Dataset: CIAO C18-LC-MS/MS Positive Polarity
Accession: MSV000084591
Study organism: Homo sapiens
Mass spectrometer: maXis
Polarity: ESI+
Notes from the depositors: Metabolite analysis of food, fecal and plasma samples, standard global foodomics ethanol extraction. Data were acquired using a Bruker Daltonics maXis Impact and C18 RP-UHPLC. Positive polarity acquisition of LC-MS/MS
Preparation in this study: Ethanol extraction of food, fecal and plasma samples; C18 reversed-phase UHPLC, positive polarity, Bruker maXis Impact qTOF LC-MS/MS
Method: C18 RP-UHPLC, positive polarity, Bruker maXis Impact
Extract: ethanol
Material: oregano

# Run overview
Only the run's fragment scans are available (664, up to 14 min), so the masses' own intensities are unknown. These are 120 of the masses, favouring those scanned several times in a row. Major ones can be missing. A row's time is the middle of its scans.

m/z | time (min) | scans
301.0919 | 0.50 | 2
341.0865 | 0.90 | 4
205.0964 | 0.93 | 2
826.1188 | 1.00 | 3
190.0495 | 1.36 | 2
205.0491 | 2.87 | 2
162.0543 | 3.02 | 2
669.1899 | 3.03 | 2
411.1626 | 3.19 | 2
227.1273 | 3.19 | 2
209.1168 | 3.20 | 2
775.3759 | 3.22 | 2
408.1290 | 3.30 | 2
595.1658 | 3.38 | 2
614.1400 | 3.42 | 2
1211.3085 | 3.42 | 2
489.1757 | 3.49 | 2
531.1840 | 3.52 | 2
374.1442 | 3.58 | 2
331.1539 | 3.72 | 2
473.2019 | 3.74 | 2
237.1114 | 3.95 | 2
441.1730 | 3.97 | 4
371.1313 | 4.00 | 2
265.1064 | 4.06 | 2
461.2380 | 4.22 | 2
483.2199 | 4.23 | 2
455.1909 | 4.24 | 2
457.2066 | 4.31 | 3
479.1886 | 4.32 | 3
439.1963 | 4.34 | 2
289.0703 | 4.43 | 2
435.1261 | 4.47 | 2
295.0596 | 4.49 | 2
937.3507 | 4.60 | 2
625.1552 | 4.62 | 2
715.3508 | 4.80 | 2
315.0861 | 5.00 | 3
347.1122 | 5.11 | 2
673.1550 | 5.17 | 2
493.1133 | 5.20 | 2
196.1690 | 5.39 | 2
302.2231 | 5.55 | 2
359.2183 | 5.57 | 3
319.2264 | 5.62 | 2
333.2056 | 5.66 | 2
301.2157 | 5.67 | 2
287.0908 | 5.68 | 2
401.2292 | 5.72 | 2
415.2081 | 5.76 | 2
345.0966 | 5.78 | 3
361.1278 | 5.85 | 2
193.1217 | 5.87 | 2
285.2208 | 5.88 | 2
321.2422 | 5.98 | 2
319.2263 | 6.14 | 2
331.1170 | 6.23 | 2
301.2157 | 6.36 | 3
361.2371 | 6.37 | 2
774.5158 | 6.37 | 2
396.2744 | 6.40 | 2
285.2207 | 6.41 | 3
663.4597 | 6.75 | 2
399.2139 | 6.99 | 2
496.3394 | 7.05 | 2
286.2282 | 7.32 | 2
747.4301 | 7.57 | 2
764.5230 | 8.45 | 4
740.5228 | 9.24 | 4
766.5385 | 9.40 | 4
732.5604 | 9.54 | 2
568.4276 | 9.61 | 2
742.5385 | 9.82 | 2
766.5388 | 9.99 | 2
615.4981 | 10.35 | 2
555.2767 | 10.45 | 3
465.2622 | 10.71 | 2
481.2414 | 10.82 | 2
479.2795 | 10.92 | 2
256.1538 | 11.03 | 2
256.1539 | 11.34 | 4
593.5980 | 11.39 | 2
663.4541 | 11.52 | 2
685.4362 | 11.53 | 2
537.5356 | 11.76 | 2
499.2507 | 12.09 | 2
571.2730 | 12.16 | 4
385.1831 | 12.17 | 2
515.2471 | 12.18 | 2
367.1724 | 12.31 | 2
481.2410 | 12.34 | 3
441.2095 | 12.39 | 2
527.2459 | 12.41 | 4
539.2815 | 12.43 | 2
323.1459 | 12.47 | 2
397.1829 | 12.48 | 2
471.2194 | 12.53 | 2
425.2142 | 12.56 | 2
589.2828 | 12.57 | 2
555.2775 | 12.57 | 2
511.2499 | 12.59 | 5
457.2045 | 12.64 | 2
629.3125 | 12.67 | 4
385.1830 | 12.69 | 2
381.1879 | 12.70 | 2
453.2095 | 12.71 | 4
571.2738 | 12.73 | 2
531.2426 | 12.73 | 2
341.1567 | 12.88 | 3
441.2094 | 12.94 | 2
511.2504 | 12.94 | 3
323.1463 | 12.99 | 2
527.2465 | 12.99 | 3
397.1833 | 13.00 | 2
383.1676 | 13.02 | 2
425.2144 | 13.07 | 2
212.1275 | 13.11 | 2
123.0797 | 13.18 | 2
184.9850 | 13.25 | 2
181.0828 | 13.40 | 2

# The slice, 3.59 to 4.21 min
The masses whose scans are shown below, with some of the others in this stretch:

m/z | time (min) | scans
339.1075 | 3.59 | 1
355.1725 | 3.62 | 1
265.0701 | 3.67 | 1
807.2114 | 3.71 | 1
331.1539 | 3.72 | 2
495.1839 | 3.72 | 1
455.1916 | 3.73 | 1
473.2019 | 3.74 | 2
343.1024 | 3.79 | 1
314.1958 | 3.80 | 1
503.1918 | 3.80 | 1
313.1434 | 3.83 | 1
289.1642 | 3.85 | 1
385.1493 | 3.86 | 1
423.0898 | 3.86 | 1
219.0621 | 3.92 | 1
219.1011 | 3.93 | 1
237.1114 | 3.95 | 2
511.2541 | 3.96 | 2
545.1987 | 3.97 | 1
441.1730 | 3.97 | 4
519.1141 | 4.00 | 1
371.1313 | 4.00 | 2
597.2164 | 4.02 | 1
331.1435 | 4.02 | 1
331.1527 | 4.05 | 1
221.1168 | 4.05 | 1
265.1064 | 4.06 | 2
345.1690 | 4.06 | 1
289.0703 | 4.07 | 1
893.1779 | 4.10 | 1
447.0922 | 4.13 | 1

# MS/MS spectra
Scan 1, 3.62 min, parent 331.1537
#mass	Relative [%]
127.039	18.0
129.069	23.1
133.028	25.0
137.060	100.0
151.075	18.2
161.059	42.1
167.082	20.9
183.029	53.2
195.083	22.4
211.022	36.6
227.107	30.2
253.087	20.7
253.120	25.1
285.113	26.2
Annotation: Ion formula C19H23O5+; adduct and structure open.
Peaks:
  127.039 = C6H7O3+
  129.069 = C10H9+
  133.028 = C8H5O2+ loss of C11H18O3
  151.075 = C9H11O2+ loss of C10H12O3
  161.059 = C10H9O2+ loss of C9H14O3
  183.029 = C8H7O5+ loss of C11H16
  227.107 = C15H15O2+ loss of C4H8O3
  253.120 = C17H17O2+ loss of C2H6O3

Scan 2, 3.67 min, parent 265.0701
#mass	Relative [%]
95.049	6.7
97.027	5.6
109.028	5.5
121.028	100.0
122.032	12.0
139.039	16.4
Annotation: Tentative composition C13H13O6+.
Peaks:
  95.049 = C6H7O+ loss of C7H6O5
  97.027 = C5H5O2+ loss of C8H8O4
  109.028 = C6H5O2+ loss of C7H8O4
  121.028 = C7H5O2+ loss of C6H8O4
  139.039 = C7H7O3+ loss of C6H6O3

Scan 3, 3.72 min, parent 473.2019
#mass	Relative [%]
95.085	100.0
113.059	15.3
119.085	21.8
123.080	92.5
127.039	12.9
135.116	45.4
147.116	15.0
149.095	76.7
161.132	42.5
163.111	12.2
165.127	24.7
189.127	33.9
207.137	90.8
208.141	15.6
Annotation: Ion formula C22H33O11+; adduct and structure open.
Peaks:
  95.085 = C7H11+
  113.059 = C6H9O2+
  119.085 = C9H11+
  123.080 = C8H11O+
  127.039 = C6H7O3+
  135.116 = C10H15+
  147.116 = C11H15+
  149.095 = C10H13O+
  161.132 = C12H17+
  163.111 = C11H15O+
  165.127 = C11H17O+
  189.127 = C13H17O+
  207.137 = C13H19O2+

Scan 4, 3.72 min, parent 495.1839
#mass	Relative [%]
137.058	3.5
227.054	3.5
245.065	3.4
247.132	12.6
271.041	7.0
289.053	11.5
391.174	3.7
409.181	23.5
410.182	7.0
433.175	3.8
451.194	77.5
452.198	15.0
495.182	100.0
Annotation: Ion C22H32NaO11+, likely [M+Na]+ of C22H32O11; structure open.
Peaks:
  227.054 = C10H11O6+
  245.065 = C10H13O7+
  247.132 = C15H19O3+
  271.041 = C9H12NaO8+
  391.174 = C21H27O7+
  409.181 = C19H30NaO8+ loss of C3H2O3
  451.194 = C21H32NaO9+ loss of CO2
  495.182 = C22H32NaO11+ (precursor)

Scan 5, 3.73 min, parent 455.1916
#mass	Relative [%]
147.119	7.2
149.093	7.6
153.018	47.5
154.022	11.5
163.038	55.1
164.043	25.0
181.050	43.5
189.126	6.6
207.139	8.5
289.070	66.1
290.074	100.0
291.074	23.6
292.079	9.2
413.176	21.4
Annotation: Tentative composition C22H31O10+. This ion alone may not settle the call. Much of the strong signal is not assigned to this ion.

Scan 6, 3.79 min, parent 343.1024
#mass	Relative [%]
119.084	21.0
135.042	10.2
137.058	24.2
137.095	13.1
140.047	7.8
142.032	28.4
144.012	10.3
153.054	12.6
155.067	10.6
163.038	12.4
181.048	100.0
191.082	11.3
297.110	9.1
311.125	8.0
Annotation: Ion C15H19O9+, likely [M+H]+ of C15H18O9; structure open.
Peaks:
  119.084 = C9H11+
  137.095 = C9H13O+
  153.054 = C8H9O3+ loss of C7H10O6
  163.038 = C9H7O3+ loss of C6H12O6
  181.048 = C9H9O4+ loss of C6H10O5

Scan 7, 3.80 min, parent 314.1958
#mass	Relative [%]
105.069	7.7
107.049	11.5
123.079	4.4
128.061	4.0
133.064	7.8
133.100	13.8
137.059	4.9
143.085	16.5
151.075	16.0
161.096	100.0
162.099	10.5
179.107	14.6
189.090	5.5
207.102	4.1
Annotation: Tentative formulas, best first: C16H28NO5+, score 0.68. Assuming C16H28NO5+: peaks explained: 179.107 C11H15O2+, 161.096 C11H13O+, 151.075 C9H11O2+, 143.085 C11H11+, 133.100 C10H13+, 133.064 C9H9O+, 123.079 C8H11O+, 107.049 C7H7O+, 105.069 C8H9+. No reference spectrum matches.

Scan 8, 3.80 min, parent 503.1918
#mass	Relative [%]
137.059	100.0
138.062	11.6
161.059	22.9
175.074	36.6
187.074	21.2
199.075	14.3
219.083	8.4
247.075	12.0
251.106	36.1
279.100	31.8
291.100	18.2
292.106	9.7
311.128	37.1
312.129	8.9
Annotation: [M+H-H2O]+, C26H32O11, COc1cc(C2Oc3c(OC)cc(C=CCO)cc3C2CO)ccc1OC1OC(CO)C(O)C(O)C1O, Dehydrodiconiferyl alcohol 4-O-beta-D-glucopyranoside [level 2] No standard was run, so an isomer is possible. Belongs to Phenylpropanoids and polyketides > 2-arylbenzofuran flavonoids.
Peaks:
  161.059 = C10H9O2+
  175.074 = C11H11O2+
  187.074 = C12H11O2+
  199.075 = C13H11O2+
  247.075 = C17H11O2+
  251.106 = C17H15O2+
  279.100 = C18H15O3+
  291.100 = C19H15O3+
  311.128 = C19H19O4+ loss of C7H12O6

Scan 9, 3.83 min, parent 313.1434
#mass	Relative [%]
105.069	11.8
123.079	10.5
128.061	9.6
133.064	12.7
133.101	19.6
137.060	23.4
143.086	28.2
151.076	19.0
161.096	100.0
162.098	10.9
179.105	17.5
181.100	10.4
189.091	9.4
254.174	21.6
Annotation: Ion formula C19H21O4+; adduct and structure open.
Peaks:
  105.069 = C8H9+
  123.079 = C8H11O+ loss of C11H10O3
  133.064 = C9H9O+ loss of C10H12O3
  133.101 = C10H13+ loss of C9H8O4
  161.096 = C11H13O+ loss of C8H8O3
  179.105 = C11H15O2+ loss of C8H6O2
  181.100 = C14H13+ loss of C5H8O4
  189.091 = C12H13O2+ loss of C7H8O2

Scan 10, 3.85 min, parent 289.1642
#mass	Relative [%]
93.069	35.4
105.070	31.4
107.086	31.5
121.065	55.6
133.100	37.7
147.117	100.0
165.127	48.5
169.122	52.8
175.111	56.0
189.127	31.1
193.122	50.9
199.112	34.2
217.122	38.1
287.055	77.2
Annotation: Ion C14H25O6+, likely [M+H]+ of C14H24O6; structure open.
Candidates for C14H24O6 [M+H]+, with the chance of each:
  3,10-dihydroxy-4,9-dimethyldodec-6-enedioic acid, CC(CC=CCC(C)C(O)CC(=O)O)C(O)CC(=O)O, p=48%
  something else, p=52%
Peaks:
  93.069 = C7H9+ loss of C7H16O6
  105.070 = C8H9+
  107.086 = C8H11+ loss of C6H14O6
  121.065 = C8H9O+
  133.100 = C10H13+
  147.117 = C11H15+
  165.127 = C11H17O+ loss of C3H8O5
  169.122 = C10H17O2+ loss of C4H8O4
  175.111 = C12H15O+
  189.127 = C13H17O+
  193.122 = C12H17O2+
  199.112 = C14H15O+
  217.122 = C14H17O2+

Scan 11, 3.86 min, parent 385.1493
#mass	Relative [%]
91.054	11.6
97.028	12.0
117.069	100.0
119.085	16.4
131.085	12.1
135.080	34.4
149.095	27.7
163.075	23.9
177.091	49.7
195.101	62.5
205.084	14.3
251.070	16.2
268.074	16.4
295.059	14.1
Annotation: Ion formula C18H25O9+; adduct and structure open.
Peaks:
  91.054 = C7H7+
  97.028 = C5H5O2+
  117.069 = C9H9+
  119.085 = C9H11+
  131.085 = C10H11+
  135.080 = C9H11O+
  149.095 = C10H13O+
  163.075 = C10H11O2+
  177.091 = C11H13O2+
  195.101 = C11H15O3+ loss of C7H10O6
  205.084 = C12H13O3+ loss of C6H12O6
  251.070 = C16H11O3+

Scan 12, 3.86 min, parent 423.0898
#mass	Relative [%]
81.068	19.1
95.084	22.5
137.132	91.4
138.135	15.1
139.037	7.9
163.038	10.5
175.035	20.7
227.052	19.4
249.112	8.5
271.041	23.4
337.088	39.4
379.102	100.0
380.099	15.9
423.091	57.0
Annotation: Tentative composition C17H20NaO11+.
Peaks:
  95.084 = C7H11+
  137.132 = C10H17+
  163.038 = C9H7O3+
  175.035 = C8H8NaO3+
  227.052 = C8H12NaO6+ loss of C9H8O5
  249.112 = C14H17O4+ loss of C3H3NaO7
  271.041 = C9H12NaO8+ loss of C8H8O3
  337.088 = C14H18NaO8+ loss of C3H2O3
  423.091 = C17H20NaO11+ (precursor)

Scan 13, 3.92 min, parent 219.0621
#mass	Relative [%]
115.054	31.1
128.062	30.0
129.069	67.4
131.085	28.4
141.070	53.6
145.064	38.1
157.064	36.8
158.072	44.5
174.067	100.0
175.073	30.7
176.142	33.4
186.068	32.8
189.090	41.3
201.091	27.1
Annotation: No formula scored well. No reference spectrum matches.

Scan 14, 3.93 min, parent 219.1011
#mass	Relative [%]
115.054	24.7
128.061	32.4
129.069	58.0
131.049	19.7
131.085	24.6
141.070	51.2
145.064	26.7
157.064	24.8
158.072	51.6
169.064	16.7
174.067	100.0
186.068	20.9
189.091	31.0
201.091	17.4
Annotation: Ion formula C13H15O3+; adduct and structure open.
Peaks:
  115.054 = C9H7+ loss of C4H8O3
  128.061 = C10H8+•
  129.069 = C10H9+ loss of C3H6O3
  131.049 = C9H7O+ loss of C4H8O2
  131.085 = C10H11+ loss of C3H4O3
  141.070 = C11H9+ loss of C2H6O3
  145.064 = C10H9O+ loss of C3H6O2
  157.064 = C11H9O+ loss of C2H6O2
  158.072 = C11H10O+•
  169.064 = C12H9O+
  174.067 = C11H10O2+•
  186.068 = C12H10O2+•
  189.091 = C12H13O2+ loss of CH2O
  201.091 = C13H13O2+ loss of H2O

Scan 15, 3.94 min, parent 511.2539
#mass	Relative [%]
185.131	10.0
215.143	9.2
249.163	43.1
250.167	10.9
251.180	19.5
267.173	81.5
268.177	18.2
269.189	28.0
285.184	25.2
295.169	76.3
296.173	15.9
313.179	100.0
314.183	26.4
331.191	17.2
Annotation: Ion C26H39O10+, likely [M+H]+ of C26H38O10; structure open.
Peaks:
  185.131 = C14H17+
  215.143 = C15H19O+
  249.163 = C19H21+
  251.180 = C19H23+
  267.173 = C19H23O+
  269.189 = C19H25O+
  285.184 = C19H25O2+
  313.179 = C20H25O3+ loss of C6H14O7
  331.191 = C20H27O4+ loss of C6H12O6

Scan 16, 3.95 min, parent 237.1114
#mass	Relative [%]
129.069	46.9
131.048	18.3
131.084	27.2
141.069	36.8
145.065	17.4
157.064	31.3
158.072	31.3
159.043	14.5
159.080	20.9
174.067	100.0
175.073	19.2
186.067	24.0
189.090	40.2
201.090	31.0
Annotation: Ion C13H17O4+, likely [M+H]+ of C13H16O4; structure open.
Candidates for C13H16O4 [M+H]+, with the chance of each:
  COc1cc(C2OCC3COCC32)ccc1O, p=11%
  7,7-bis(hydroxymethyl)-3-methoxy-8H-naphthalen-2-ol, COc1cc2c(cc1O)CC(CO)(CO)C=C2, p=3%
  something else, p=86%
Peaks:
  129.069 = C10H9+ loss of C3H8O4
  131.048 = C9H7O+ loss of C4H10O3
  131.084 = C10H11+ loss of C3H6O4
  141.069 = C11H9+
  157.064 = C11H9O+
  158.072 = C11H10O+•
  159.043 = C10H7O2+
  159.080 = C11H11O+ loss of C2H6O3
  174.067 = C11H10O2+•
  186.067 = C12H10O2+•
  189.090 = C12H13O2+ loss of CH4O2
  201.090 = C13H13O2+ loss of 2 H2O

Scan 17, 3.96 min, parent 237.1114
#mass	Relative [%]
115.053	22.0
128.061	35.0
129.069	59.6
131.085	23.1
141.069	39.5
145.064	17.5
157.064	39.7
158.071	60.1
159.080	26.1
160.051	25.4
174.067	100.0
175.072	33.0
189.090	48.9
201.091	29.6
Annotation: Ion C13H17O4+, likely [M+H]+ of C13H16O4; structure open.
Candidates for C13H16O4 [M+H]+, with the chance of each:
  COc1cc(C2OCC3COCC32)ccc1O, p=11%
  7,7-bis(hydroxymethyl)-3-methoxy-8H-naphthalen-2-ol, COc1cc2c(cc1O)CC(CO)(CO)C=C2, p=3%
  something else, p=86%
Peaks:
  115.053 = C9H7+ loss of C4H10O4
  128.061 = C10H8+•
  129.069 = C10H9+ loss of C3H8O4
  131.085 = C10H11+ loss of C3H6O4
  141.069 = C11H9+
  145.064 = C10H9O+ loss of C3H8O3
  157.064 = C11H9O+
  158.071 = C11H10O+•
  159.080 = C11H11O+ loss of C2H6O3
  160.051 = C10H8O2+•
  174.067 = C11H10O2+•
  189.090 = C12H13O2+ loss of CH4O2
  201.091 = C13H13O2+ loss of 2 H2O

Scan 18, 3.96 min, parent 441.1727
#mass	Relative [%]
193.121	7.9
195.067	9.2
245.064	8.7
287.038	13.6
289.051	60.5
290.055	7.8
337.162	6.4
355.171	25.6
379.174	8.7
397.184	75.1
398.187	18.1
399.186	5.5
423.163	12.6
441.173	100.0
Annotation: Ion C19H30NaO10+, likely [M+Na]+ of C19H30O10; structure open.
Candidates for C19H30O10 [M+Na]+, with the chance of each:
  CC(C)C1=CC(OC2OC(COC(=O)CC(=O)O)C(O)C(O)C2O)C(C)(O)CC1, p=12%
  C=CC(C)(O)CCC=C(C)COC1OC(COC(=O)CC(=O)O)C(O)C(O)C1O (in silico), p=8%
  something else, p=80%
Peaks:
  193.121 = C12H17O2+
  245.064 = C10H13O7+ loss of C9H17NaO3
  289.051 = C9H14NaO9+ loss of C10H16O
  355.171 = C16H28NaO7+ loss of C3H2O3
  397.184 = C18H30NaO8+ loss of CO2
  423.163 = C19H28NaO9+ loss of H2O
  441.173 = C19H30NaO10+ (precursor)

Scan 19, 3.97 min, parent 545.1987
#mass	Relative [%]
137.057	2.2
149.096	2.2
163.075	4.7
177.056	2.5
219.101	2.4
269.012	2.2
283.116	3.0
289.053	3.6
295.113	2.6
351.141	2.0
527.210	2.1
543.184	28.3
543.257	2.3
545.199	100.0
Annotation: Tentative composition C26H34NaO11+. This scan alone may not settle the call.

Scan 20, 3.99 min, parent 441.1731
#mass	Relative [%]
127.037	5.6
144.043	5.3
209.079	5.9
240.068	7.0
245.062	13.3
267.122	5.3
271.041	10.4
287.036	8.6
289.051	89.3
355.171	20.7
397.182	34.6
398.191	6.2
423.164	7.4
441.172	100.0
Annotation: Ion C19H30NaO10+, likely [M+Na]+ of C19H30O10; structure open.
Candidates for C19H30O10 [M+Na]+, with the chance of each:
  CC(C)C1=CC(OC2OC(COC(=O)CC(=O)O)C(O)C(O)C2O)C(C)(O)CC1, p=17%
  C=CC(C)(O)CCC=C(C)COC1OC(COC(=O)CC(=O)O)C(O)C(O)C1O (in silico), p=5%
  something else, p=78%
Peaks:
  245.062 = C8H14NaO7+ loss of C11H16O3
  267.122 = C14H19O5+ loss of C5H11NaO5
  271.041 = C9H12NaO8+ loss of C10H18O2
  287.036 = C9H12NaO9+ loss of C10H18O
  289.051 = C9H14NaO9+ loss of C10H16O
  355.171 = C16H28NaO7+ loss of C3H2O3
  397.182 = C18H30NaO8+ loss of CO2
  441.172 = C19H30NaO10+ (precursor)

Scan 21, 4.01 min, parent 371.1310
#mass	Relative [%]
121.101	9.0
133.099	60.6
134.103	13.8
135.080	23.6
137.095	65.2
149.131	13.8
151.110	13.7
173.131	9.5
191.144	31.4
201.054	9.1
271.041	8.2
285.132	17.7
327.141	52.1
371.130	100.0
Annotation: Tentative composition C15H24NaO9+. The call may need more than this one scan.
Peaks:
  121.101 = C9H13+
  135.080 = C9H11O+
  137.095 = C9H13O+
  149.131 = C11H17+
  151.110 = C10H15O+
  201.054 = C12H9O3+
  271.041 = C9H12NaO8+ loss of C6H12O
  285.132 = C14H21O6+ loss of CH3NaO3
  327.141 = C14H24NaO7+ loss of CO2
  371.130 = C15H24NaO9+ (precursor)

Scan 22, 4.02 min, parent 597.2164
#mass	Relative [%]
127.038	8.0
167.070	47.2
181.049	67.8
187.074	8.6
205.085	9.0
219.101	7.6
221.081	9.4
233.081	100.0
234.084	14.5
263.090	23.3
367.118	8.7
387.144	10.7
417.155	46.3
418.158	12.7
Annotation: [M+H]+ of C28H36O14; a weak lead is COc1cc(C(=O)C2COC(c3cc(OC)c(OC4OC(CO)C(O)C(O)C4O)c(OC)c3)C2CO)cc(OC)c1O or something close to it. Likely class: Lignan glycosides.
Peaks:
  127.038 = C6H7O3+
  167.070 = C9H11O3+
  181.049 = C9H9O4+
  187.074 = C12H11O2+
  205.085 = C12H13O3+
  219.101 = C13H15O3+
  221.081 = C12H13O4+
  233.081 = C13H13O4+
  263.090 = C14H15O5+
  387.144 = C21H23O7+
  417.155 = C22H25O8+ loss of C6H12O6

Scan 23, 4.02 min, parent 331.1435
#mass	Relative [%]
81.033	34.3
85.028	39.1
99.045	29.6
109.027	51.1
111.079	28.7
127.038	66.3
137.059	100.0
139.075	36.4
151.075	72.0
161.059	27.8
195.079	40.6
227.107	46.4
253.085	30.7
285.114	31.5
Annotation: Tentative formulas, best first: C18H20FN2O3+, score 0.80. If right, neutral C18H19FN2O3, [M+H]+. Assuming C18H20FN2O3+: fragments: 253.085 C16H13O3+, 195.079 C14H11O+, 161.059 C10H9O2+, 139.075 C8H11O2+, 127.038 C6H7O3+, 111.079 C7H11O+, 109.027 C6H5O2+, 99.045 C5H7O2+, 85.028 C4H5O2+. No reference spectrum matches.

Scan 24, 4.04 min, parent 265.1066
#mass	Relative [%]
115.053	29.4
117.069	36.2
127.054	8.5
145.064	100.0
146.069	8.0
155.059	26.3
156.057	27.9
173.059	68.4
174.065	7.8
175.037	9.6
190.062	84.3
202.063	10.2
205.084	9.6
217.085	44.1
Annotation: Ion formula C14H17O5+; adduct and structure open.
Peaks:
  115.053 = C9H7+ loss of C5H10O5
  117.069 = C9H9+ loss of C5H8O5
  127.054 = C10H7+ loss of C4H10O5
  145.064 = C10H9O+ loss of C4H8O4
  156.057 = C11H8O+•
  173.059 = C11H9O2+ loss of C3H8O3
  190.062 = C11H10O3+•
  205.084 = C12H13O3+ loss of C2H4O2
  217.085 = C13H13O3+ loss of CH4O2

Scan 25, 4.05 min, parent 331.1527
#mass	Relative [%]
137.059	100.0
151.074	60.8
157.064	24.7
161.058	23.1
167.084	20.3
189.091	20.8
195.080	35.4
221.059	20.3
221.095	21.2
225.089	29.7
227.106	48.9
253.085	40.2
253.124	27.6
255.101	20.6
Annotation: Ion formula C19H23O5+; adduct and structure open.
Peaks:
  151.074 = C9H11O2+ loss of C10H12O3
  157.064 = C11H9O+ loss of C8H14O4
  161.058 = C10H9O2+ loss of C9H14O3
  167.084 = C13H11+ loss of C6H12O5
  189.091 = C12H13O2+ loss of C7H10O3
  195.080 = C14H11O+ loss of C5H12O4
  221.095 = C16H13O+
  225.089 = C15H13O2+ loss of C4H10O3
  227.106 = C15H15O2+ loss of C4H8O3
  253.085 = C16H13O3+
  255.101 = C16H15O3+ loss of C3H8O2

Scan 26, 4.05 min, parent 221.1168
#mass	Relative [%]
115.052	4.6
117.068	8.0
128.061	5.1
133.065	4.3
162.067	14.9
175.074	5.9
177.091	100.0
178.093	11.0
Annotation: Ion formula C13H17O3+; adduct and structure open.
Candidates, with the chance of each:
  COc1cc(CCC=O)cc2c1OC(C)C2 as [M+H]+, p=17%
  2-methoxy-6-(oxiran-2-ylmethyl)-4-prop-2-enylphenol, C=CCc1cc(CC2CO2)c(O)c(OC)c1 as [M+H]+, p=6%
  3-(2-hydroxy-3-methoxy-5-prop-2-enylphenyl)propane-1,2-diol, C=CCc1cc(CC(O)CO)c(O)c(OC)c1 as [M+H-H2O]+, p=5%
  something else, p=72%
Peaks:
  133.065 = C9H9O+ loss of C4H8O2
  162.067 = C10H10O2+•
  175.074 = C11H11O2+ loss of C2H6O
  177.091 = C11H13O2+ loss of C2H4O

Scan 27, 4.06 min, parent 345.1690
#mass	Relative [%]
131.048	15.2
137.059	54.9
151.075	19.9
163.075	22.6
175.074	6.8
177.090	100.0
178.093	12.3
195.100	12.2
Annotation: Ion C20H25O5+, likely [M+H]+ of C20H24O5; structure open.
Peaks:
  131.048 = C9H7O+
  151.075 = C9H11O2+ loss of C11H14O3
  163.075 = C10H11O2+ loss of C10H14O3
  175.074 = C11H11O2+ loss of C9H14O3
  177.090 = C11H13O2+ loss of C9H12O3
  195.100 = C11H15O3+ loss of C9H10O2

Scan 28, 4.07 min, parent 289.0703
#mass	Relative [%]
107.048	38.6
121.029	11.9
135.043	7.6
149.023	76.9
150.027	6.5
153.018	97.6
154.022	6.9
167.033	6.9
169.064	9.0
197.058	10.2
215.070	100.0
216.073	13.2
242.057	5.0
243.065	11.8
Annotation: Neutral formula C15H12O6 ([M+H]+); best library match Dihydrokaempferol, SMILES c1(O)ccc(C2Oc3cc(O)cc(O)c3C(=O)C2O)cc1. Alternative with the same formula: O=C1C(O)c2c(O)cc(O)cc2OC1c1ccc(O)cc1.
Peaks:
  107.048 = C7H7O+ loss of C8H6O5
  121.029 = C7H5O2+ loss of C8H8O4
  135.043 = C8H7O2+ loss of C7H6O4
  149.023 = C8H5O3+ loss of C7H8O3
  153.018 = C7H5O4+ loss of C8H8O2
  167.033 = C8H7O4+ loss of C7H6O2
  169.064 = C12H9O+ loss of C3H4O5
  197.058 = C13H9O2+ loss of C2H4O4
  215.070 = C13H11O3+ loss of C2H2O3
  243.065 = C14H11O4+ loss of CH2O2

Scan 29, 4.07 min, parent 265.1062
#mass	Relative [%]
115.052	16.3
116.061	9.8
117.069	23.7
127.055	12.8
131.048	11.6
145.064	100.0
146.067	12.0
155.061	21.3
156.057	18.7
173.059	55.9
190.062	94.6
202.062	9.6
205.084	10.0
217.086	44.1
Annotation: Ion formula C14H17O5+; adduct and structure open.
Candidates, with the chance of each:
  COC(=O)C=CC=Cc1cc(OC)c(O)c(OC)c1 as [M+H]+, p=6%
  COc1cc(C2OCC3C(O)OCC23)cc(OC)c1O as [M+H-H2O]+, p=5%
  something else, p=89%
Peaks:
  117.069 = C9H9+ loss of C5H8O5
  127.055 = C10H7+ loss of C4H10O5
  131.048 = C9H7O+ loss of C5H10O4
  145.064 = C10H9O+ loss of C4H8O4
  156.057 = C11H8O+•
  173.059 = C11H9O2+ loss of C3H8O3
  190.062 = C11H10O3+•
  205.084 = C12H13O3+ loss of C2H4O2
  217.086 = C13H13O3+ loss of CH4O2

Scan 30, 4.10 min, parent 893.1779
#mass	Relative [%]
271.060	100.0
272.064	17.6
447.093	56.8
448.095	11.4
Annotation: Ion formula C42H37O22+; adduct and structure open.
Peaks:
  271.060 = C15H11O5+
  447.093 = C21H19O11+

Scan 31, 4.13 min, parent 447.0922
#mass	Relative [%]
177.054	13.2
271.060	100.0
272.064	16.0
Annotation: [M+H]+ of C21H18O11; probably apigenin-7-O-glucuronide, O=C(O)C1OC(Oc2cc(O)c3c(=O)cc(-c4ccc(O)cc4)oc3c2)C(O)C(O)C1O or a near isomer. Likely class: Flavonoids.
Candidates for C21H18O11 [M+H]+, with the chance of each:
  apigenin-7-O-glucuronide, O=C(O)C1OC(Oc2cc(O)c3c(=O)cc(-c4ccc(O)cc4)oc3c2)C(O)C(O)C1O, p=18%
  baicalin, O=C(O)C1OC(Oc2cc3oc(-c4ccccc4)cc(=O)c3c(O)c2O)C(O)C(O)C1O, p=8%
  something else, p=74%
Peaks:
  177.054 = C10H9O3+
  271.060 = C15H11O5+ loss of C6H8O6

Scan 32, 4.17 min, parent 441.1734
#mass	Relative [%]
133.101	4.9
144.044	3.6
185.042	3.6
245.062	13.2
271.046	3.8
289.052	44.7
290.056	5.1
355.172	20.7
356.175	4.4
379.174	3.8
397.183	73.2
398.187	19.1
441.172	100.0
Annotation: Ion C19H30NaO10+, likely [M+Na]+ of C19H30O10; structure open.
Peaks:
  133.101 = C10H13+
  185.042 = C6H10NaO5+
  245.062 = C8H14NaO7+ loss of C11H16O3
  397.183 = C18H30NaO8+ loss of CO2
  441.172 = C19H30NaO10+ (precursor)

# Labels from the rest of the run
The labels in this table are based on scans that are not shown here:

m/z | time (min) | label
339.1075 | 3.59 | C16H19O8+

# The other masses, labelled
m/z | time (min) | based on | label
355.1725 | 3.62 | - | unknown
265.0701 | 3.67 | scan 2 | tentatively C13H13O6+
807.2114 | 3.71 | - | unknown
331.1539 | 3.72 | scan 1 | C19H23O5+
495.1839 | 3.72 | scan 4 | probably C22H32O11 [M+Na]+
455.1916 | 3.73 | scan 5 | tentatively C22H31O10+ (the spectrum may be mixed)
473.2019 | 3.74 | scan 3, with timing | probably [M+H]+ of the molecule that gives 495.1839 (C22H32O11)
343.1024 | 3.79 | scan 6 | probably C15H18O9 [M+H]+
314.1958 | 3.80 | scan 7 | unknown
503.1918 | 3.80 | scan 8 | putatively Dehydrodiconiferyl alcohol 4-O-beta-D-glucopyranoside or an isomer, C26H32O11 [M+H-H2O]+
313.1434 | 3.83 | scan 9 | C19H21O4+
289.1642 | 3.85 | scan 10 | probably C14H24O6 [M+H]+
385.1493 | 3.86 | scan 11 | C18H25O9+
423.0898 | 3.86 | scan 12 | tentatively C17H20NaO11+
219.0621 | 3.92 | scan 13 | unknown
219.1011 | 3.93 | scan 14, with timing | probably [M+H-H2O]+ of the molecule that gives 237.1114 (C13H16O4)
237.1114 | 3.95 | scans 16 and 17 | probably C13H16O4 [M+H]+
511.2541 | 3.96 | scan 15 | probably C26H38O10 [M+H]+
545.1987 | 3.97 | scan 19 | tentatively C26H34NaO11+
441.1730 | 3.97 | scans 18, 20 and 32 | probably C19H30O10 [M+Na]+
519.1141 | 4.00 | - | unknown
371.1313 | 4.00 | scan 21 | tentatively C15H24NaO9+
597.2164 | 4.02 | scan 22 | tentatively COc1cc(C(=O)C2COC(c3cc(OC)c(OC4OC(CO)C(O)C(O)C4O)c(OC)c3)C2CO)cc(OC)c1O or an isomer, C28H36O14 [M+H]+
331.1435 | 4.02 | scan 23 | unknown
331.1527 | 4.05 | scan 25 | C19H23O5+
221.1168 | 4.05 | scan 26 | C13H17O3+
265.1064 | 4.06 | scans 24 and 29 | C14H17O5+
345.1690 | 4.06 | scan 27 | probably C20H24O5 [M+H]+
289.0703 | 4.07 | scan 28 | putatively Dihydrokaempferol or an isomer, C15H12O6 [M+H]+
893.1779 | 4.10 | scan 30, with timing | probably [2M+H]+ of the molecule that gives 447.0922 (likely apigenin-7-O-glucuronide or an isomer)
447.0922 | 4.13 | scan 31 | likely apigenin-7-O-glucuronide or an isomer, C21H18O11 [M+H]+

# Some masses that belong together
- At 3.72 min, 2 masses probably come from one molecule, C22H32O11: 495.1839 [M+Na]+ and 473.2019 [M+H]+.
- At 3.95 min, 2 masses probably come from one molecule, C13H16O4: 237.1114 [M+H]+ and 219.1011 [M+H-H2O]+.
- At 4.13 min, 2 masses probably come from one molecule, likely apigenin-7-O-glucuronide or an isomer (C21H18O11): 447.0922 [M+H]+ and 893.1779 [2M+H]+.